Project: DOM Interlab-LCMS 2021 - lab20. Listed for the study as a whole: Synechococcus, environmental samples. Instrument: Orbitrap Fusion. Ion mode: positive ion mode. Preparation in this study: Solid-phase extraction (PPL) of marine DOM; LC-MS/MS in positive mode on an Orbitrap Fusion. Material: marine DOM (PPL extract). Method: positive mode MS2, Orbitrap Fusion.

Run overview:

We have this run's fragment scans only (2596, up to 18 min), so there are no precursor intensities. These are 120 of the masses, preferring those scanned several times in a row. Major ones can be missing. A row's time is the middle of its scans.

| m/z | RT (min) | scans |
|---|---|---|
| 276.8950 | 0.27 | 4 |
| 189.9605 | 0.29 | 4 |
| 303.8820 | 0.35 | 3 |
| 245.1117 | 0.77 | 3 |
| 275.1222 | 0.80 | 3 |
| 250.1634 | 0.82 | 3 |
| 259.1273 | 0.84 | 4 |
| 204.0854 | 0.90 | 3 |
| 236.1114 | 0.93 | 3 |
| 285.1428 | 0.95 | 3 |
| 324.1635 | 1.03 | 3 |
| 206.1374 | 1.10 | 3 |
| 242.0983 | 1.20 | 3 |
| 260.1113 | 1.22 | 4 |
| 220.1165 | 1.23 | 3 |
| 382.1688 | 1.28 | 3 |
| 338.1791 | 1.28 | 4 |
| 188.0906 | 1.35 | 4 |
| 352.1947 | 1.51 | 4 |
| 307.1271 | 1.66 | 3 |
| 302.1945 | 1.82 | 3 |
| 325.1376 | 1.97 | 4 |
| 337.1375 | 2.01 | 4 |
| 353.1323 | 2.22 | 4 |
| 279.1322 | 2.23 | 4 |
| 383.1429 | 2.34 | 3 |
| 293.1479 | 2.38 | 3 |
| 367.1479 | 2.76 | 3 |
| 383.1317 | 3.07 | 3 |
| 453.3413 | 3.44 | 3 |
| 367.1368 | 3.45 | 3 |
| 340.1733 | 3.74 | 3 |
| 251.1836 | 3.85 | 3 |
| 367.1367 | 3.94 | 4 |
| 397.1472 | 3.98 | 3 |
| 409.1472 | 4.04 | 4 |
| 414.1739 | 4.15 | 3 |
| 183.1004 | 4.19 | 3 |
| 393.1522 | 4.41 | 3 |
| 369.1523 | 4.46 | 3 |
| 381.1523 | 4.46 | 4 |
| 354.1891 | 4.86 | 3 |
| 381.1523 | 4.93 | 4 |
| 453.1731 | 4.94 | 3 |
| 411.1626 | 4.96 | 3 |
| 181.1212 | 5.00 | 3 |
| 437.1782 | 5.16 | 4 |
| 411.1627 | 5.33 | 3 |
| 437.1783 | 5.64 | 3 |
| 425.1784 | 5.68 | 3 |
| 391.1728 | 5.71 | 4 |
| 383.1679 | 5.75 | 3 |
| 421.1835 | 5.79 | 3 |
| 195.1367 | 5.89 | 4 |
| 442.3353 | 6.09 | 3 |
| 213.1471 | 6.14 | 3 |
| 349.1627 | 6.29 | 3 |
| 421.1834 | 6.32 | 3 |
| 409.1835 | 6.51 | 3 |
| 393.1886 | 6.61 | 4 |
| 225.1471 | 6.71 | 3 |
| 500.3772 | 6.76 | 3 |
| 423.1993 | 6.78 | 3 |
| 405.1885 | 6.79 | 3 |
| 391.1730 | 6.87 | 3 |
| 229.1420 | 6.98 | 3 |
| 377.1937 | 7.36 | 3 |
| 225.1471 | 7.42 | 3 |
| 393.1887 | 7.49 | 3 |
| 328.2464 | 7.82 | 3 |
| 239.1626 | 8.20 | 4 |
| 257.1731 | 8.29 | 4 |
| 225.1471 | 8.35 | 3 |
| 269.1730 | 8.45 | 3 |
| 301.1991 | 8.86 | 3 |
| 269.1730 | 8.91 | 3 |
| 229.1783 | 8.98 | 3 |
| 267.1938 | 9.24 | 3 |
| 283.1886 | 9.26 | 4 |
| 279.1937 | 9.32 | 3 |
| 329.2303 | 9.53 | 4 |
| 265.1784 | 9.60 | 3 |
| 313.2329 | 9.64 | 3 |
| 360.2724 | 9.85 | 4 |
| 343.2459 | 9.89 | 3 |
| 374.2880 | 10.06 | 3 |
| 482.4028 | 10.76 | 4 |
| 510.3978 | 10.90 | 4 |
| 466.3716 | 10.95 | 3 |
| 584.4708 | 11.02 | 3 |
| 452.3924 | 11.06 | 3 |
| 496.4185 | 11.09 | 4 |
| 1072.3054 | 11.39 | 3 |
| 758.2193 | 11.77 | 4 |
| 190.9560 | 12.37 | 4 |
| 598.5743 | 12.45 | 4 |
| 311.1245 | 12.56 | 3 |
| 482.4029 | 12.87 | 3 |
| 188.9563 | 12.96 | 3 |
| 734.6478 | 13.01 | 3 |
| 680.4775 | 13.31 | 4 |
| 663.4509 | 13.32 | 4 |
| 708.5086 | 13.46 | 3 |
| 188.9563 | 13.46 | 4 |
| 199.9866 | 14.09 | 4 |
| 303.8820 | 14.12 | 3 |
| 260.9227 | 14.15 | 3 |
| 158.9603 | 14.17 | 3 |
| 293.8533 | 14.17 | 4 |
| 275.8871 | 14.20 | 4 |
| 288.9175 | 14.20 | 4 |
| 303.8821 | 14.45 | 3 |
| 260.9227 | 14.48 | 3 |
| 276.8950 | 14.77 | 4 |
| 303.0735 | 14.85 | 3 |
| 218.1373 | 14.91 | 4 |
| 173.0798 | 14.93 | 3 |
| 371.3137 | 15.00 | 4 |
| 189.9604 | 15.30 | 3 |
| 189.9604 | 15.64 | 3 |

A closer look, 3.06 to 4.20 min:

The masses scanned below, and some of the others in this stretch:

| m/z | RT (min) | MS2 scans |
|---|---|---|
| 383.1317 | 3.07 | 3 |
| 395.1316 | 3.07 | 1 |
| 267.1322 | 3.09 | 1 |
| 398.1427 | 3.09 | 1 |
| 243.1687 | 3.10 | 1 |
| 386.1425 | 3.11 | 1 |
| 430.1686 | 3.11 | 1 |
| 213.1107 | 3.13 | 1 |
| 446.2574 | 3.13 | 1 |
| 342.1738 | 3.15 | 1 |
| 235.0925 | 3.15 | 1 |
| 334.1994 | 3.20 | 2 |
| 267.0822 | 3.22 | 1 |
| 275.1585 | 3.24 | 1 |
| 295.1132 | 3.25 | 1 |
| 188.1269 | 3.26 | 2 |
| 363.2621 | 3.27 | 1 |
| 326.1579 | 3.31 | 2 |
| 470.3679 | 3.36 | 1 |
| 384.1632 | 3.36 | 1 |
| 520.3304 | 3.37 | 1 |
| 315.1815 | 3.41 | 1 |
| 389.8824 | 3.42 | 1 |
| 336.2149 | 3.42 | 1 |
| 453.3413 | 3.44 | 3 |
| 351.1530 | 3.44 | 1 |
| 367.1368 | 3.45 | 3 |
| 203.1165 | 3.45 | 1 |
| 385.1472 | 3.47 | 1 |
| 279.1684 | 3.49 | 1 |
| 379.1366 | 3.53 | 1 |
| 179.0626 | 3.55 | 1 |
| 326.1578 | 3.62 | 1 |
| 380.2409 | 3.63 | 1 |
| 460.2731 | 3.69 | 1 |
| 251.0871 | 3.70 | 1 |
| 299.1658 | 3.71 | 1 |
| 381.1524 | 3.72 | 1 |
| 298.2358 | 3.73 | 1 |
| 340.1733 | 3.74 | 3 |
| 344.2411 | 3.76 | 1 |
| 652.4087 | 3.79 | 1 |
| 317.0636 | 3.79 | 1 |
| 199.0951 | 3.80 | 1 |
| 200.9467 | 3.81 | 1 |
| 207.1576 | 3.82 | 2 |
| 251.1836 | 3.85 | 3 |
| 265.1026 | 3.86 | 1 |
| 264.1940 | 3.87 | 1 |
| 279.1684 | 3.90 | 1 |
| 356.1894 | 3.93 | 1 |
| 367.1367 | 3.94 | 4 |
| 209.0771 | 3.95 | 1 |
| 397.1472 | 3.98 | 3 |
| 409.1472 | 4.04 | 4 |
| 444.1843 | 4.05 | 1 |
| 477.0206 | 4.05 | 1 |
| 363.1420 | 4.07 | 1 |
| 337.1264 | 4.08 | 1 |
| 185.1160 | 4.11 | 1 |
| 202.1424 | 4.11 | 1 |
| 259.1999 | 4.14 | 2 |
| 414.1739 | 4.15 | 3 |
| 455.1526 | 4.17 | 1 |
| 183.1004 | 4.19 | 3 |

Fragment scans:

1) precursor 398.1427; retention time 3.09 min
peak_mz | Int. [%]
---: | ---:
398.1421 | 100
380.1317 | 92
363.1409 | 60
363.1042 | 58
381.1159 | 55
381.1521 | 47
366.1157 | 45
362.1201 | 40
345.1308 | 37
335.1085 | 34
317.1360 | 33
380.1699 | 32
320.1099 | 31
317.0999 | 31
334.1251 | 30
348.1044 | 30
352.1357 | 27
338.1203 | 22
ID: Tentative composition C18H24NO9+.
Peaks:
  317.0999 = C17H17O6+
  320.1099 = C16H18NO6+ loss of C2H6O3
  334.1251 = C17H20NO6+ loss of CH2O2 + H2O
  338.1203 = C16H20NO7+ loss of C2H4O2
  348.1044 = C17H18NO7+
  352.1357 = C17H22NO7+ loss of CH2O2
  362.1201 = C18H20NO7+ loss of 2 H2O
  363.1042 = C18H19O8+ loss of H2O + NH3
  366.1157 = C17H20NO8+ loss of CH4O
  380.1317 = C18H22NO8+ loss of H2O
  381.1159 = C18H21O9+ loss of NH3
  398.1421 = precursor

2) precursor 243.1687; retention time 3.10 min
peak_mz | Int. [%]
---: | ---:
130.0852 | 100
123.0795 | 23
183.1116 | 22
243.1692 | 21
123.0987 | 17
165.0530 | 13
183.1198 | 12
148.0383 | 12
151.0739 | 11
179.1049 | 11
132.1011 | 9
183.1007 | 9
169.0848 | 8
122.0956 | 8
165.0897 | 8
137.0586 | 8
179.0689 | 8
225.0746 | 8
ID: Tentative composition C12H23N2O3+.
Peaks:
  122.0956 = C8H12N+ loss of C4H11NO3
  123.0795 = C8H11O+ loss of C4H12N2O2
  130.0852 = C6H12NO2+ loss of C6H11NO
  132.1011 = C6H14NO2+ loss of C6H9NO
  151.0739 = C9H11O2+
  165.0897 = C10H13O2+
  169.0848 = C9H13O3+ loss of C3H10N2
  179.1049 = C11H15O2+
  183.1007 = C10H15O3+ loss of C2H8N2
  183.1116 = C9H15N2O2+ loss of C3H8O
  243.1692 = precursor

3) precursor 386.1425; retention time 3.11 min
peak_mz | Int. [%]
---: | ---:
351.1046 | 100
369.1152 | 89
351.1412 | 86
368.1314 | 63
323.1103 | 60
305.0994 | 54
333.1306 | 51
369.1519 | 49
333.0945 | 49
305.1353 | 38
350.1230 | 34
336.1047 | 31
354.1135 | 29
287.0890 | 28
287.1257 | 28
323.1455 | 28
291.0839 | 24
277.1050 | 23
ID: Neutral losses: NH3 to 369.1152, H2O to 368.1314, H2O + NH3 to 351.1046.

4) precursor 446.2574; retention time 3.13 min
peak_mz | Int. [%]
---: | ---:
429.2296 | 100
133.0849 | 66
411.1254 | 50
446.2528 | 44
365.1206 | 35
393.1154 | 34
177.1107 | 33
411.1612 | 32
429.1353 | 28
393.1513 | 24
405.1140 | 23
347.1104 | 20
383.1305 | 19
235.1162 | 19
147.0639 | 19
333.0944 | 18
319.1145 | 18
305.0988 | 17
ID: Neutral losses: NH3 to 429.2296. Low-mass fragments fit 147.0639 C6H11O4+, 133.0849 C6H13O3+.

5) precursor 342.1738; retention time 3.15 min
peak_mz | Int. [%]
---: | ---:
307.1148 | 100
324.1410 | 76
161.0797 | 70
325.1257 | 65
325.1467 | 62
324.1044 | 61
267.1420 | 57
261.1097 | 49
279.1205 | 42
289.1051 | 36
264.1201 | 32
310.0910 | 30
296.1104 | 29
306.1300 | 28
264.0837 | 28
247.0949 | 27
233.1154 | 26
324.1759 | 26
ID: Neutral losses: NH3 to 325.1467, C2H5NO2 to 267.1420. Low-mass fragments fit 161.0797 C7H13O4+.

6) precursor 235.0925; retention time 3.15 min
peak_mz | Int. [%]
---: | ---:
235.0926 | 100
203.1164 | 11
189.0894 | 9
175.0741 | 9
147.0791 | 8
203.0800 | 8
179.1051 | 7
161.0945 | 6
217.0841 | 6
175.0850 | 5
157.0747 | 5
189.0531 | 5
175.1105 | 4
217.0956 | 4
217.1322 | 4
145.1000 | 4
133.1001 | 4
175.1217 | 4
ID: Ion formula C11H16NaO4+; adduct and structure open. This ion alone may not settle the call.

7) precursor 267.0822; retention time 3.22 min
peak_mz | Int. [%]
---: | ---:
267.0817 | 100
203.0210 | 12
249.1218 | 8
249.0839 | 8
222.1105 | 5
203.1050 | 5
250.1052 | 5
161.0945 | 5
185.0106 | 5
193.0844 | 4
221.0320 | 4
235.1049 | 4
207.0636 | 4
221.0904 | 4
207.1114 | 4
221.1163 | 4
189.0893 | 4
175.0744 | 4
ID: No confident match or formula.

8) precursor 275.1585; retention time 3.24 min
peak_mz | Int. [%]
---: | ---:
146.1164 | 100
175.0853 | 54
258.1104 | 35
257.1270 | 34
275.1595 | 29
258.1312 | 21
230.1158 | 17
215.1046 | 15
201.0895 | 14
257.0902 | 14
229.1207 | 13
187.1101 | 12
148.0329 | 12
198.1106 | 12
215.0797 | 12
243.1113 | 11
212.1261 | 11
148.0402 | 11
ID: Ion C12H23N2O5+, likely [M+H]+ of C12H22N2O5; structure open.

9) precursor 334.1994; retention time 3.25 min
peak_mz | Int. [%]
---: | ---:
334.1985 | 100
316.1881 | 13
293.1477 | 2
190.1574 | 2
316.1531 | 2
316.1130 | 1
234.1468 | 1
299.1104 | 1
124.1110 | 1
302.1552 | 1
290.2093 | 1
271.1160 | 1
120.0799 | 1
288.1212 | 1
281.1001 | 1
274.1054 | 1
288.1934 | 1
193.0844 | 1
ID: Ion C19H28NO4+, likely [M+H]+ of C19H27NO4; structure open.
Peaks:
  120.0799 = C8H10N+
  124.1110 = C8H14N+
  190.1574 = C13H20N+ loss of C6H8O4
  193.0844 = C11H13O3+ loss of C8H15NO
  234.1468 = C14H20NO2+ loss of C5H8O2
  288.1934 = C18H26NO2+ loss of CH2O2
  290.2093 = C18H28NO2+ loss of CO2
  316.1881 = C19H26NO3+ loss of H2O
  334.1985 = precursor

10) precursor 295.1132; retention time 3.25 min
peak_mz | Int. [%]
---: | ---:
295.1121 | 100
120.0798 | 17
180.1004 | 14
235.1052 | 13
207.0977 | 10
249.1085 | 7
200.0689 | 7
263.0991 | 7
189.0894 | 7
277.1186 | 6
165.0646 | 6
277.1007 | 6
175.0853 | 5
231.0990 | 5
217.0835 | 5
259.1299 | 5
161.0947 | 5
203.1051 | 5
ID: Neutral losses: CH2O2 to 249.1085.

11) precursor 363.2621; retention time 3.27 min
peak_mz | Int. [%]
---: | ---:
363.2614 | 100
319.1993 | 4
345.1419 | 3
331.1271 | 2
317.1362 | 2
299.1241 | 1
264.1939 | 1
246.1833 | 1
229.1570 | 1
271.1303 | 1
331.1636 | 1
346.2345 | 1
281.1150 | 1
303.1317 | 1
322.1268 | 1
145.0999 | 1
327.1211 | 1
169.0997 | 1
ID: Neutral losses: NH3 to 346.2345. Low-mass fragments fit 145.0999 C11H13+.

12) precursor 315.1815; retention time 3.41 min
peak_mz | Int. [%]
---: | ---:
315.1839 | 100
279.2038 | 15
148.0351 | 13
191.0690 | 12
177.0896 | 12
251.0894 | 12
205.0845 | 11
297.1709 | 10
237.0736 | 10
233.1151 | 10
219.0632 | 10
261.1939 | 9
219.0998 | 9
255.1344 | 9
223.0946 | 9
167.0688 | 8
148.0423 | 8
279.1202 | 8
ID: Probably not a sample metabolite as such: calcium adduct ion, CaC13H29N3O3+.

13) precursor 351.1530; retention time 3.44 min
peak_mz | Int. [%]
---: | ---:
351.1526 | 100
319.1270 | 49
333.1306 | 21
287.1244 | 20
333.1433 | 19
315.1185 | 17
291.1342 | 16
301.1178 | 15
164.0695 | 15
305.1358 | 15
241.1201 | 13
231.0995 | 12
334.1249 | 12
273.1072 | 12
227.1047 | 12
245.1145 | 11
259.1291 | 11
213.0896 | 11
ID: Ion formula C17H23N2O6+; adduct and structure open. A better scan would help confirm this.
Peaks:
  164.0695 = C9H10NO2+ loss of C8H13NO4
  213.0896 = C14H13O2+ loss of C3H10N2O4
  227.1047 = C15H15O2+ loss of C2H8N2O4
  231.0995 = C14H15O3+ loss of C3H8N2O3
  241.1201 = C16H17O2+ loss of CH6N2O4
  245.1145 = C15H17O3+ loss of C2H6N2O3
  319.1270 = C16H19N2O5+ loss of CH4O
  334.1249 = C17H20NO6+ loss of NH3
  351.1526 = precursor

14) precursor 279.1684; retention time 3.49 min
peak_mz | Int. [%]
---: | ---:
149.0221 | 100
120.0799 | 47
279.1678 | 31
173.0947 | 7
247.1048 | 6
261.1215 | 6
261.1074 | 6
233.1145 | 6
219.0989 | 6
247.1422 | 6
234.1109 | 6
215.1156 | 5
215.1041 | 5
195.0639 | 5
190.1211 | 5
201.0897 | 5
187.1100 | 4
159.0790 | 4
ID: Tentative composition C15H23N2O3+.
Peaks:
  120.0799 = C8H10N+ loss of C7H13NO3
  149.0221 = C8H5O3+ loss of C7H18N2
  159.0790 = C11H11O+ loss of C4H12N2O2
  173.0947 = C12H13O+ loss of C3H10N2O2
  187.1100 = C13H15O+ loss of C2H8N2O2
  190.1211 = C12H16NO+ loss of C3H7NO2
  201.0897 = C13H13O2+
  215.1041 = C14H15O2+
  215.1156 = C13H15N2O+
  219.0989 = C13H15O3+ loss of C2H8N2
  233.1145 = C14H17O3+ loss of CH6N2
  234.1109 = C13H16NO3+ loss of C2H7N
  247.1422 = C14H19N2O2+ loss of CH4O
  279.1678 = precursor

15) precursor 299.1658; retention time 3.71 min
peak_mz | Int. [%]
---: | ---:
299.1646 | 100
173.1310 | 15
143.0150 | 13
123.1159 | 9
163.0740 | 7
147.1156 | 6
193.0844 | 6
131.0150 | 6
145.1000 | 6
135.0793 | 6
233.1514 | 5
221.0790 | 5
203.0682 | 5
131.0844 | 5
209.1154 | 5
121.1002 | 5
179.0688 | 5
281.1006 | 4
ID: Ranked ion formulas (unconfirmed): C16H27O3S+, score 0.41. Low-mass fragments fit 147.1156 C11H15+, 135.0793 C9H11O+, 123.1159 C9H15+, 121.1002 C9H13+.

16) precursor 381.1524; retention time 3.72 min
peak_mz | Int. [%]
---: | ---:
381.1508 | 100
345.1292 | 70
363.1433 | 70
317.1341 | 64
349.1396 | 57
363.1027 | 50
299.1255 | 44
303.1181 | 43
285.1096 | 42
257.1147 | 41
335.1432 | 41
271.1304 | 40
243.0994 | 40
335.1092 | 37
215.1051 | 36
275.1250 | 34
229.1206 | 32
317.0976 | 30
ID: Ion C19H25O8+, likely [M+H]+ of C19H24O8; structure open. A better scan would help confirm this.
Peaks:
  215.1051 = C14H15O2+ loss of C5H10O6
  229.1206 = C15H17O2+ loss of C4H8O6
  243.0994 = C15H15O3+ loss of C4H10O5
  257.1147 = C16H17O3+ loss of C3H8O5
  271.1304 = C17H19O3+ loss of C2H6O5
  275.1250 = C16H19O4+ loss of C3H6O4
  285.1096 = C17H17O4+
  299.1255 = C18H19O4+
  335.1092 = C17H19O7+ loss of C2H6O
  381.1508 = precursor

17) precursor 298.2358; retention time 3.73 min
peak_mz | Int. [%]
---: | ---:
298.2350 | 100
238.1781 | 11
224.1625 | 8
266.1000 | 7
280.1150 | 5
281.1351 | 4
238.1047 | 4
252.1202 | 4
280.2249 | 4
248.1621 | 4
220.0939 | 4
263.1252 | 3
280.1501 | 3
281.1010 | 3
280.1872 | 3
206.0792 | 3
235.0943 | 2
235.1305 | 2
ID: Tentative composition C17H32NO3+.

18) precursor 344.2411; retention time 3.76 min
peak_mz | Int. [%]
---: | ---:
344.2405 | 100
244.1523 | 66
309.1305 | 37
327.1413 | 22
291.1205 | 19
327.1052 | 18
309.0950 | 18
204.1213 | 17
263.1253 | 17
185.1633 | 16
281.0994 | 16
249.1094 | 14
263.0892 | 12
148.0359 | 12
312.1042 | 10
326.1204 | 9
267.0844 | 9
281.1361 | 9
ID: Tentative composition C18H34NO5+.

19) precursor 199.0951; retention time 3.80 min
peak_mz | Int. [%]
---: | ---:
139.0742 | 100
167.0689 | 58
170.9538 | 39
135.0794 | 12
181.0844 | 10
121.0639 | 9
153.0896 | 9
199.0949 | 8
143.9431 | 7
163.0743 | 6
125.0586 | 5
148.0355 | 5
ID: Ion C10H15O4+, likely [M+H]+ of C10H14O4; structure open.
Peaks:
  121.0639 = C8H9O+ loss of C2H6O3
  125.0586 = C7H9O2+ loss of C3H6O2
  135.0794 = C9H11O+ loss of CH2O2 + H2O
  139.0742 = C8H11O2+ loss of C2H4O2
  153.0896 = C9H13O2+ loss of CH2O2
  163.0743 = C10H11O2+ loss of 2 H2O
  167.0689 = C9H11O3+ loss of CH4O
  181.0844 = C10H13O3+ loss of H2O
  199.0949 = precursor

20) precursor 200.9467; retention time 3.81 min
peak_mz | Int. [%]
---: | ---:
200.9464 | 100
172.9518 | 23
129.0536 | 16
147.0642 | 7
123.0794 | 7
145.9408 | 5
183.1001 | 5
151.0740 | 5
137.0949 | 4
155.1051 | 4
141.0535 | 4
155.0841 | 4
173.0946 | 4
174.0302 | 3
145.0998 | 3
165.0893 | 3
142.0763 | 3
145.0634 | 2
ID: Neutral losses: CO to 172.9518.

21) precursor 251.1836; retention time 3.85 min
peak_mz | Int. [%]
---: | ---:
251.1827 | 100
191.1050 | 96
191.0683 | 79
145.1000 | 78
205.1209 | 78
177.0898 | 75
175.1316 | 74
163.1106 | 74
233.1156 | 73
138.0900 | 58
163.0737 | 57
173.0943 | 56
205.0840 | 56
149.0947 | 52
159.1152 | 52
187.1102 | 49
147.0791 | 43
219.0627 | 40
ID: Low-mass fragments fit 138.0900 C8H12NO+.

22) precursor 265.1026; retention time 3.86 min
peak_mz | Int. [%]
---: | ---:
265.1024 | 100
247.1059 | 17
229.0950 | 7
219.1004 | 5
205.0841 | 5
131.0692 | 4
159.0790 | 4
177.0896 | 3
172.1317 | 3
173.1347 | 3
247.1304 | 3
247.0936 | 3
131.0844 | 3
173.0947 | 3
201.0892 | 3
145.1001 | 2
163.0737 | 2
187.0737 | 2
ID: Tentative composition C12H18NaO5+. The call may need more than this one scan.

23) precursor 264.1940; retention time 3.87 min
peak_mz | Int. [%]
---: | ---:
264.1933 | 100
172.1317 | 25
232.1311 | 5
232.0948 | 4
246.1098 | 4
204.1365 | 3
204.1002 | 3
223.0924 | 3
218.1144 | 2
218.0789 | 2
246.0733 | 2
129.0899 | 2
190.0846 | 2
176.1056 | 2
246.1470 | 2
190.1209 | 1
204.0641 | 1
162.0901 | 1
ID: Tentative composition C16H26NO2+.
Peaks:
  129.0899 = C7H13O2+ loss of C9H13N
  162.0901 = C10H12NO+ loss of C6H14O
  172.1317 = C9H18NO2+ loss of C7H8
  176.1056 = C11H14NO+ loss of C5H12O
  190.1209 = C12H16NO+ loss of C4H10O
  204.1365 = C13H18NO+ loss of C3H8O
  264.1933 = precursor

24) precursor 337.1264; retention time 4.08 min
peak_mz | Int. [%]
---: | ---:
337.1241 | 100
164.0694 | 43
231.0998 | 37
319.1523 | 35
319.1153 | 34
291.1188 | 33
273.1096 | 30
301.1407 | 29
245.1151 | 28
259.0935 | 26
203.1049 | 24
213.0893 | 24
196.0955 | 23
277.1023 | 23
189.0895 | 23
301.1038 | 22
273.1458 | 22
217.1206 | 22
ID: Tentative composition C17H21O7+.
Peaks:
  189.0895 = C12H13O2+ loss of C5H8O5
  203.1049 = C13H15O2+ loss of C4H6O5
  213.0893 = C14H13O2+ loss of C3H8O5
  217.1206 = C14H17O2+ loss of C3H4O5
  231.0998 = C14H15O3+ loss of C3H6O4
  245.1151 = C15H17O3+ loss of C2H4O4
  259.0935 = C15H15O4+ loss of C2H6O3
  273.1096 = C16H17O4+ loss of CH2O2 + H2O
  301.1038 = C17H17O5+ loss of 2 H2O
  319.1153 = C17H19O6+ loss of H2O
  337.1241 = precursor

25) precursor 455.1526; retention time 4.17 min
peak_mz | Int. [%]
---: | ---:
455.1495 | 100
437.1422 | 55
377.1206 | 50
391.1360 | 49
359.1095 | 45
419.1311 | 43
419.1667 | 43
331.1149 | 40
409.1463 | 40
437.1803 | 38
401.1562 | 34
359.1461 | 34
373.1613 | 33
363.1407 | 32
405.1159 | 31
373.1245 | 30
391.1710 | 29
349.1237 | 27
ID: Ion C21H27O11+, likely [M+H]+ of C21H26O11; structure open.
Peaks:
  331.1149 = C18H19O6+ loss of C3H8O5
  359.1095 = C19H19O7+
  359.1461 = C20H23O6+ loss of CH4O5
  363.1407 = C19H23O7+ loss of C2H4O4
  373.1245 = C20H21O7+
  377.1206 = C19H21O8+ loss of C2H6O3
  391.1360 = C20H23O8+ loss of CH2O2 + H2O
  405.1159 = C20H21O9+
  409.1463 = C20H25O9+ loss of CH2O2
  419.1311 = C21H23O9+ loss of 2 H2O
  455.1495 = precursor

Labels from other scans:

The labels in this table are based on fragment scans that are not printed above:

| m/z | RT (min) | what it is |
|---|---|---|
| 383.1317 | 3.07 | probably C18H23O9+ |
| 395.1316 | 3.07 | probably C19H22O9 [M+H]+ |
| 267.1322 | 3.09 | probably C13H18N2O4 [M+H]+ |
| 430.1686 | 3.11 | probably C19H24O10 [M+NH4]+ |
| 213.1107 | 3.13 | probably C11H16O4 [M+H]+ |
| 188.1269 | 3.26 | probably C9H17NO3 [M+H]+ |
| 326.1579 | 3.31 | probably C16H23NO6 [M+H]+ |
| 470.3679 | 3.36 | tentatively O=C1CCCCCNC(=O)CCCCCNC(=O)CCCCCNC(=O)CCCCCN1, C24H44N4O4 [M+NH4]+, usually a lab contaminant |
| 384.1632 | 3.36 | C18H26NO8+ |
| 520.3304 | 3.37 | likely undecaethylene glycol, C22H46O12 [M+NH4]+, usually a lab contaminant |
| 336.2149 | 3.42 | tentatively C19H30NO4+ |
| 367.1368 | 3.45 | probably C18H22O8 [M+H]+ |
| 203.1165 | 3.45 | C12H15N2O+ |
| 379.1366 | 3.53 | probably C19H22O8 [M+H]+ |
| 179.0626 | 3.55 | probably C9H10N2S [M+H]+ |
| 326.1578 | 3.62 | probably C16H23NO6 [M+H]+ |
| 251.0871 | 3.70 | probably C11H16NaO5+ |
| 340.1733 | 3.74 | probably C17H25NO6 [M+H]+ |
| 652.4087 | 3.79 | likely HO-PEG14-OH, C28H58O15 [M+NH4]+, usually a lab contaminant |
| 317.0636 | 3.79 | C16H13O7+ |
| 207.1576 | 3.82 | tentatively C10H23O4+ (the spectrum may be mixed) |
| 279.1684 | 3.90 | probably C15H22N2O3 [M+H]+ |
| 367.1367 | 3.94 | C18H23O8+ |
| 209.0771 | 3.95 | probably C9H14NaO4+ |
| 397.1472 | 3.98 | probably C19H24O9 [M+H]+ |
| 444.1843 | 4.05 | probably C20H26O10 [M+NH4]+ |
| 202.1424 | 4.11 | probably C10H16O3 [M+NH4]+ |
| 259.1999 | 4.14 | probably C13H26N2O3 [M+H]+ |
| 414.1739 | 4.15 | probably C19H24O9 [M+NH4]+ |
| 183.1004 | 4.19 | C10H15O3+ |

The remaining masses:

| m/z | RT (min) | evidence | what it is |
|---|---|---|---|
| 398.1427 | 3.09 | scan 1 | tentatively C18H24NO9+ |
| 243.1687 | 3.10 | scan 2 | tentatively C12H23N2O3+ |
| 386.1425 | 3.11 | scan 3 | unassigned |
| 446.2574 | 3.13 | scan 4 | unassigned |
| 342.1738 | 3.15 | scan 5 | unassigned |
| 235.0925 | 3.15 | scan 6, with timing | probably [M+Na]+ of the molecule that gives 213.1107 (C11H16O4) |
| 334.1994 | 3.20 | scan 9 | probably C19H27NO4 [M+H]+ |
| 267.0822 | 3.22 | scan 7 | unassigned |
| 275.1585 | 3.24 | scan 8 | probably C12H22N2O5 [M+H]+ |
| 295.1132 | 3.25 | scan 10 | unassigned |
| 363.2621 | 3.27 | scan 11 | unassigned |
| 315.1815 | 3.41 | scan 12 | probably a calcium adduct ion |
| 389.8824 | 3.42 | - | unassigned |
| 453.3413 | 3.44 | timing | probably [M+H]+ of the molecule that gives 470.3679 (tentatively O=C1CCCCCNC(=O)CCCCCNC(=O)CCCCCNC(=O)CCCCCN1), usually a lab contaminant |
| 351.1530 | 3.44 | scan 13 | probably C17H23N2O6+ |
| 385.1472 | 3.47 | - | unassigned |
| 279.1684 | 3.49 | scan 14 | tentatively C15H23N2O3+ |
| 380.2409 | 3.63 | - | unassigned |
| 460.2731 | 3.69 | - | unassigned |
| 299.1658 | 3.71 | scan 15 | unassigned |
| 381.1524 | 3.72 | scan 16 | probably C19H24O8 [M+H]+ |
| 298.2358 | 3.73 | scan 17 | tentatively C17H32NO3+ |
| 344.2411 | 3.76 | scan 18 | tentatively C18H34NO5+ |
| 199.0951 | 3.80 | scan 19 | probably C10H14O4 [M+H]+ |
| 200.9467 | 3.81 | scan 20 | unassigned |
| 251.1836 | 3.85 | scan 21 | unassigned |
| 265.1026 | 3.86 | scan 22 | tentatively C12H18NaO5+ |
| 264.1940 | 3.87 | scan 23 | tentatively C16H26NO2+ |
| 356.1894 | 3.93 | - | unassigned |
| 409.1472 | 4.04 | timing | probably [M+H-H2O]+ of the molecule that gives 444.1843 (C20H26O10) |
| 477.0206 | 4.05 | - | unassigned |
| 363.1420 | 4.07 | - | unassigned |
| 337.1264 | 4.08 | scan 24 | tentatively C17H21O7+ |
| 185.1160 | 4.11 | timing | probably [M+H]+ of the molecule that gives 202.1424 (C10H16O3) |
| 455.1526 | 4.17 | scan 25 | probably C21H26O11 [M+H]+ |

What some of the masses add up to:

- At 3.13 min, 2 masses probably come from one molecule, C11H16O4: 213.1107 [M+H]+ and 235.0925 [M+Na]+.
- At 3.36 min, 2 masses probably come from one molecule, tentatively O=C1CCCCCNC(=O)CCCCCNC(=O)CCCCCNC(=O)CCCCCN1 (C24H44N4O4), usually a lab contaminant: 470.3679 [M+NH4]+ and 453.3413 [M+H]+.
- At 4.05 min, 2 masses probably come from one molecule, C20H26O10: 444.1843 [M+NH4]+ and 409.1472 [M+H-H2O]+.
- At 4.11 min, 2 masses probably come from one molecule, C10H16O3: 202.1424 [M+NH4]+ and 185.1160 [M+H]+.